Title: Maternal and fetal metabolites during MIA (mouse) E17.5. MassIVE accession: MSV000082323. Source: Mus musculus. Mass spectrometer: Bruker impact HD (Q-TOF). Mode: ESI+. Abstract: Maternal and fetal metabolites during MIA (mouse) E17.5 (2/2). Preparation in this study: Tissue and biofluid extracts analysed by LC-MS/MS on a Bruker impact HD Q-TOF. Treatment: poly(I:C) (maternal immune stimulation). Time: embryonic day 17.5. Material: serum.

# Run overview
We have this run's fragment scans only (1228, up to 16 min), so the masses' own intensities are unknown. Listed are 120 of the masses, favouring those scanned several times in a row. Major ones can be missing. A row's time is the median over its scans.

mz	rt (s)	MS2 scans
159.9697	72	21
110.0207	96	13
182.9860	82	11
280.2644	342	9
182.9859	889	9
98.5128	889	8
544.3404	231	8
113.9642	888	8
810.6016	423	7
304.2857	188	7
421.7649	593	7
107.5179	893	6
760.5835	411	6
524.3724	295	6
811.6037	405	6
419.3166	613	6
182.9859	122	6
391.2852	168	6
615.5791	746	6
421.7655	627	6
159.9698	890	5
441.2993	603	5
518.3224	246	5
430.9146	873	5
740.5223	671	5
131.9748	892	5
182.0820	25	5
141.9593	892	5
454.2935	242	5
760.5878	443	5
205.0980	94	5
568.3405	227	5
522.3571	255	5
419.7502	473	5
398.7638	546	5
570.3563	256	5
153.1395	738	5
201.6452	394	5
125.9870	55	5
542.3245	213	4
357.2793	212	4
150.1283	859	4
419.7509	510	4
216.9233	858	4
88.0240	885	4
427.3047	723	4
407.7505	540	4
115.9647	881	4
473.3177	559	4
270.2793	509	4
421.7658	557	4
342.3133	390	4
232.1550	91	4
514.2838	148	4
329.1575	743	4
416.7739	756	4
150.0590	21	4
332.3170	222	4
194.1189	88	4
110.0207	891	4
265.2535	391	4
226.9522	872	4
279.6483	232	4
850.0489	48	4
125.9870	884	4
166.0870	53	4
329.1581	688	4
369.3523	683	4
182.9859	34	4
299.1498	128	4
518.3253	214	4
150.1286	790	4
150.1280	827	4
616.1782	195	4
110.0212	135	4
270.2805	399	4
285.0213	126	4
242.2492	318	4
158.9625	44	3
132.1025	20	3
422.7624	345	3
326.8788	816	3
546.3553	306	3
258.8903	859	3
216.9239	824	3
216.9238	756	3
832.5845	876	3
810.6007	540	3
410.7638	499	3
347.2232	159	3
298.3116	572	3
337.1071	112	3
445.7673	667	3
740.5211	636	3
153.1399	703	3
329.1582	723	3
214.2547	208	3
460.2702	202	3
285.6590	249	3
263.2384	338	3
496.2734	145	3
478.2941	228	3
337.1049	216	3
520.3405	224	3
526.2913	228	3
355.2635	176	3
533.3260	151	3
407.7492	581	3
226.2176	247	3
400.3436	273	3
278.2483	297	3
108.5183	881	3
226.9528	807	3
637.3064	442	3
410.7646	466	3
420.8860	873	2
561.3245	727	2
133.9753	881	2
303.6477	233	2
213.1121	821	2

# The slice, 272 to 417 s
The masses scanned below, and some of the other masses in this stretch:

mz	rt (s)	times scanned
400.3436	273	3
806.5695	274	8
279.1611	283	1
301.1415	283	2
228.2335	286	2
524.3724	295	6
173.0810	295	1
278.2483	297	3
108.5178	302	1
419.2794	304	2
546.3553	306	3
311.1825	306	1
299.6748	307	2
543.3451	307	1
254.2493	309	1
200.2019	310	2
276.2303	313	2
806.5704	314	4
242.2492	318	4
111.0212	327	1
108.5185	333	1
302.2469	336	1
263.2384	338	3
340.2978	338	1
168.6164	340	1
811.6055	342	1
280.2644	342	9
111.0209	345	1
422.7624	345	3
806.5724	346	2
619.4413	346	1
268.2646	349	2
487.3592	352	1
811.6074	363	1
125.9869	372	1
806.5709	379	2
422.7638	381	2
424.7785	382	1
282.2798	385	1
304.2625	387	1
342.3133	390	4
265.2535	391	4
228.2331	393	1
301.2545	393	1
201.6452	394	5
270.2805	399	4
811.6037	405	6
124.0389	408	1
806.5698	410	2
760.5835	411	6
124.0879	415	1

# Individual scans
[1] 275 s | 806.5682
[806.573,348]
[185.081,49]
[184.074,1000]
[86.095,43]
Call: Fragments are those of a phosphatidylcholine. Mass fits PC 38:6, C46H80NO8P, as [M+H]+.
Annotated peaks: 86.095: C5H12N+; 184.074: C5H15NO4P+; 185.081: C9H13O4+; 806.573: precursor

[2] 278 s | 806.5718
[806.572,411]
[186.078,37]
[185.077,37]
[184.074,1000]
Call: Level 3: PC 38:6 | C46H80NO8P | [M+H]+.
Annotated peaks: 184.074: C5H15NO4P+; 806.572: precursor

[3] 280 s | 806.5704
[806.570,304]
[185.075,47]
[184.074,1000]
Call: Level 3: PC 38:6 | C46H80NO8P | [M+H]+.

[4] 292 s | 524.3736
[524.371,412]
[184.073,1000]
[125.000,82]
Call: Ion formula C26H55NO7P+; adduct and structure open.
Annotated peaks: 125.000: C2H6O4P+; 184.073: C5H15NO4P+; 524.371: precursor

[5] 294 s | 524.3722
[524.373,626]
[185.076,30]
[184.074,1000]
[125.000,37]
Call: Ion formula C26H55NO7P+; adduct and structure open.

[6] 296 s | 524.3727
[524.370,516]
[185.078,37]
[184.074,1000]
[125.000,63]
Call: Ion formula C26H55NO7P+; adduct and structure open. Likely class: Glycerophospholipids.
Annotated peaks: 125.000: C2H6O4P+; 184.074: C5H15NO4P+; 524.370: precursor

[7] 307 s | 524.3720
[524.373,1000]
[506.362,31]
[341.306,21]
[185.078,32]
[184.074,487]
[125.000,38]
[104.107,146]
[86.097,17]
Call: Level 3: LPC 18:0 | C26H54NO7P | [M+H]+.
Annotated peaks: 104.107: C5H14NO+; 125.000: C2H6O4P+; 341.306: C21H41O3+; 506.362: C26H53NO6P+; 524.373: precursor

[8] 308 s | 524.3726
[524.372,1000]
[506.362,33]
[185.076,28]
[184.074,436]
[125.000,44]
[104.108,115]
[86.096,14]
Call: Level 3: LPC 18:0 | C26H54NO7P | [M+H]+.
Annotated peaks: 104.108: C5H14NO+; 125.000: C2H6O4P+; 506.362: C26H53NO6P+; 524.372: precursor

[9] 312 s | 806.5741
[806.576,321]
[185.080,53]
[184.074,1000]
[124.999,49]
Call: Level 3: PC 38:6 | C46H80NO8P | [M+H]+. Only the total of carbons and double bonds is known.
Annotated peaks: 124.999: C2H6O4P+; 806.576: precursor

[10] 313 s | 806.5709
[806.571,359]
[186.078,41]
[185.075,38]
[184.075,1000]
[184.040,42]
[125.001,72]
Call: Lipid: PC 38:6 (C46H80NO8P, [M+H]+).
Annotated peaks: 125.001: C2H6O4P+; 184.040: C11H6NO2+; 806.571: precursor

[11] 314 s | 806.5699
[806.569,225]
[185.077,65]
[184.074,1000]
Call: PC 38:6, C46H80NO8P, [M+H]+; phosphatidylcholine by its class-specific fragments.

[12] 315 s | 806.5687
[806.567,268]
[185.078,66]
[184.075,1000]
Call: [M+H]+ of PC 38:6, C46H80NO8P.

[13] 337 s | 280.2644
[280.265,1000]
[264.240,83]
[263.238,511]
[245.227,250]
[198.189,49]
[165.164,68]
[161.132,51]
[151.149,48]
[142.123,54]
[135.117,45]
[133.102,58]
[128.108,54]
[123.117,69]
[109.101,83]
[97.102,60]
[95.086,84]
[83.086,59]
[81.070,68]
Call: Ion formula C18H34NO+; adduct and structure open.
Annotated peaks: 81.070: C6H9+; 83.086: C6H11+; 95.086: C7H11+; 97.102: C7H13+; 109.101: C8H13+; 123.117: C9H15+; 128.108: C7H14NO+; 133.102: C10H13+; 135.117: C10H15+; 142.123: C8H16NO+; 151.149: C11H19+; 165.164: C12H21+; 245.227: C18H29+; 263.238: C18H31O+; 280.265: precursor

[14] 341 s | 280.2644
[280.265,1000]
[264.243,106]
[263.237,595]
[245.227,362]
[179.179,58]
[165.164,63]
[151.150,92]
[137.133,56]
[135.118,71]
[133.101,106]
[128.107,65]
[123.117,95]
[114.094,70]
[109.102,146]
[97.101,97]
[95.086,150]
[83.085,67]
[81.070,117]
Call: Ion formula C18H34NO+; adduct and structure open.
Annotated peaks: 81.070: C6H9+; 83.085: C6H11+; 95.086: C7H11+; 97.101: C7H13+; 109.102: C8H13+; 123.117: C9H15+; 128.107: C7H14NO+; 133.101: C10H13+; 137.133: C10H17+; 165.164: C12H21+; 179.179: C13H23+; 245.227: C18H29+; 263.237: C18H31O+; 280.265: precursor

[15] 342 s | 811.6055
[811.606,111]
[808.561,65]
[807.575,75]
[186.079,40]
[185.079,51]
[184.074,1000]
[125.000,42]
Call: Probably PC 38:4, C46H84NO8P, as [M+H]+. The selected precursor is its M+1 isotope peak.

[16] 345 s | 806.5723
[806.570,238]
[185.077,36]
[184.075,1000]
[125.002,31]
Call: Ion C46H81NO8P+, likely [M+H]+ of C46H80NO8P; structure open. Likely class: Glycerophospholipids.

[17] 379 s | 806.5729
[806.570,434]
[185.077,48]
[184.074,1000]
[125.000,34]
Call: Ion C46H81NO8P+, likely [M+H]+ of C46H80NO8P; structure open.

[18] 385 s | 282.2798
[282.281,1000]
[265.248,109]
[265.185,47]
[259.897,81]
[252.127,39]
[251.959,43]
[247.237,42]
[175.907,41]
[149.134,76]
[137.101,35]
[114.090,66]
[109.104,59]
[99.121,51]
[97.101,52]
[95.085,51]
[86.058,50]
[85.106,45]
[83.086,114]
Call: Tentatively the lipid FA 18:1 amide (C18H35NO, [M+H]+).

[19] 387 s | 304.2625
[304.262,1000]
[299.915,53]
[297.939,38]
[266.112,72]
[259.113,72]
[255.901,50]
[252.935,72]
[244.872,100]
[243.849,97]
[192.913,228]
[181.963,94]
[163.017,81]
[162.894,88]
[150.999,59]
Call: Appears at about the same time as scan 18, and together they fit one molecule, C18H35NO, as [M+H]+ there and [M+Na]+ here. That would make the ion C18H35NNaO+.

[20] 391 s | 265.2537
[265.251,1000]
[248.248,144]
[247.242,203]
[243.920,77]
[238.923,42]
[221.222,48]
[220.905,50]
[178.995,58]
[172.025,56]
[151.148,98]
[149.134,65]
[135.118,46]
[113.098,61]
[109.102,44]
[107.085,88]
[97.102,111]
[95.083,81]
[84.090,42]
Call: Ion formula C18H33O+; adduct and structure open.
Annotated peaks: 97.102: C7H13+; 107.085: C8H11+; 109.102: C8H13+; 135.118: C10H15+; 149.134: C11H17+; 151.148: C11H19+; 247.242: C18H31+; 265.251: precursor

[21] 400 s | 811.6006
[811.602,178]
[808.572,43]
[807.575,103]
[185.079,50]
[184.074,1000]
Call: Tentatively the lipid PC 38:4 (C46H84NO8P, [M+H]+). The selected precursor is its M+1 isotope peak.

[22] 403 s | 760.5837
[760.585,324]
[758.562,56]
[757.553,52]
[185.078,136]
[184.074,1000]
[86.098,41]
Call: Level 3: PC 34:1 | C42H82NO8P | [M+H]+.
Annotated peaks: 184.074: C5H15NO4P+; 760.585: precursor

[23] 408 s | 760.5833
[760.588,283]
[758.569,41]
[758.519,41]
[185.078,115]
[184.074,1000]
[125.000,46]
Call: PC 34:1, C42H82NO8P, [M+H]+; phosphatidylcholine by its class-specific fragments.
Annotated peaks: 125.000: C2H6O4P+; 184.074: C5H15NO4P+; 760.588: precursor

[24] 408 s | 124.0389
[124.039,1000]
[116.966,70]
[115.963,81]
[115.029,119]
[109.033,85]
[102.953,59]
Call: Best ion formula, uncertain: C6H6NO2+.

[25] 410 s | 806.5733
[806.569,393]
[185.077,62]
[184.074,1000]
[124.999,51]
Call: Ion C46H81NO8P+, likely [M+H]+ of C46H80NO8P; structure open.
Annotated peaks: 124.999: C2H6O4P+; 184.074: C5H15NO4P+; 806.569: precursor

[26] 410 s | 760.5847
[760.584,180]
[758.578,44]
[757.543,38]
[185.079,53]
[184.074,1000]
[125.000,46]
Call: Lipid: PC 34:1 (C42H82NO8P, [M+H]+).
Annotated peaks: 125.000: C2H6O4P+; 760.584: precursor

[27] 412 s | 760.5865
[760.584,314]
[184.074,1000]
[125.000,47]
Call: Level 3: PC 34:1 | C42H82NO8P | [M+H]+. Only the total of carbons and double bonds is known.
Annotated peaks: 125.000: C2H6O4P+; 760.584: precursor

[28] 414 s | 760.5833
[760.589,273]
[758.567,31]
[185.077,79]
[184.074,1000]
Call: Fragments are those of a phosphatidylcholine. Mass fits PC 34:1, C42H82NO8P, as [M+H]+.
Annotated peaks: 184.074: C5H15NO4P+; 760.589: precursor

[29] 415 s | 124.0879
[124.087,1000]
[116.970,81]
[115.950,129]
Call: Best ion formula, uncertain: C6H10N3+. A better scan would help confirm this.

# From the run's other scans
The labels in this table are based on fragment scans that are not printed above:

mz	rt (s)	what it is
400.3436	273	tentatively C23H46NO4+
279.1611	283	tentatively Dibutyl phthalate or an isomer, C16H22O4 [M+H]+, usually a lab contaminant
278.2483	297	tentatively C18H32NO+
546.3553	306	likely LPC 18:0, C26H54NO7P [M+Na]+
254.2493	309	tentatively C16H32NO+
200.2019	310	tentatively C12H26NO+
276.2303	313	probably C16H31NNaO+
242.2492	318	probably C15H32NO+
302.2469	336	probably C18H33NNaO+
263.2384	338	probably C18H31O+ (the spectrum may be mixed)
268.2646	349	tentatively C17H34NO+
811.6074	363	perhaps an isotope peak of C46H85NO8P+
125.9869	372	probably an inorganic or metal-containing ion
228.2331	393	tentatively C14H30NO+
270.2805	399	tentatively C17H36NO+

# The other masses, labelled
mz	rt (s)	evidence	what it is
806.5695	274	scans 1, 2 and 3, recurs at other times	PC 38:6, C46H80NO8P [M+H]+ (perhaps background, or a peak's tail)
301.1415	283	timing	probably [M+Na]+ of the molecule that gives 279.1611 (tentatively Dibutyl phthalate or an isomer), usually a lab contaminant
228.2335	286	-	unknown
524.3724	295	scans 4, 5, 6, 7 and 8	LPC 18:0, C26H54NO7P [M+H]+
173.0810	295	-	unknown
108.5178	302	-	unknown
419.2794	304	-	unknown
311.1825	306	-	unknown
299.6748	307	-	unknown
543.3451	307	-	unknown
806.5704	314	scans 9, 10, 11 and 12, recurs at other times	PC 38:6, C46H80NO8P [M+H]+ (perhaps background, or a peak's tail)
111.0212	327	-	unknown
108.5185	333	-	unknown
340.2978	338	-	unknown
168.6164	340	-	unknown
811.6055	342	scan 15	perhaps an isotope peak of C46H85NO8P+
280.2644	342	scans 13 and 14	C18H34NO+
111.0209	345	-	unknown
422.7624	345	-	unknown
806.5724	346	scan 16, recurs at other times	probably C46H80NO8P [M+H]+ (perhaps background, or a peak's tail)
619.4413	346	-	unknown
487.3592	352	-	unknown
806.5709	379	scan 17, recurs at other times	probably C46H80NO8P [M+H]+ (perhaps background, or a peak's tail)
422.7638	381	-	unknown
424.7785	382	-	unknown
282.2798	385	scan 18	tentatively FA 18:1 amide, C18H35NO [M+H]+, usually a lab contaminant
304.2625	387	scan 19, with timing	probably [M+Na]+ of the molecule that gives 282.2798 (tentatively FA 18:1 amide), usually a lab contaminant
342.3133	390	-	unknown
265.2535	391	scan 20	C18H33O+
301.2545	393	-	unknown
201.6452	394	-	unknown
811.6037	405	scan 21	perhaps an isotope peak of C46H85NO8P+
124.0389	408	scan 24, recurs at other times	tentatively C6H6NO2+ (perhaps background, or a peak's tail)
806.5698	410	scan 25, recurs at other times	probably C46H80NO8P [M+H]+ (perhaps background, or a peak's tail)
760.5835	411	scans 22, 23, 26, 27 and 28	PC 34:1, C42H82NO8P [M+H]+
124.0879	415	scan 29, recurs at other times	tentatively C6H10N3+ (perhaps background, or a peak's tail)

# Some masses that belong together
- At 283 s, 2 masses probably come from one molecule, tentatively Dibutyl phthalate or an isomer (C16H22O4), usually a lab contaminant: 279.1611 [M+H]+ and 301.1415 [M+Na]+.
- At 385 s, 2 masses probably come from one molecule, tentatively FA 18:1 amide (C18H35NO), usually a lab contaminant: 282.2798 [M+H]+ and 304.2625 [M+Na]+.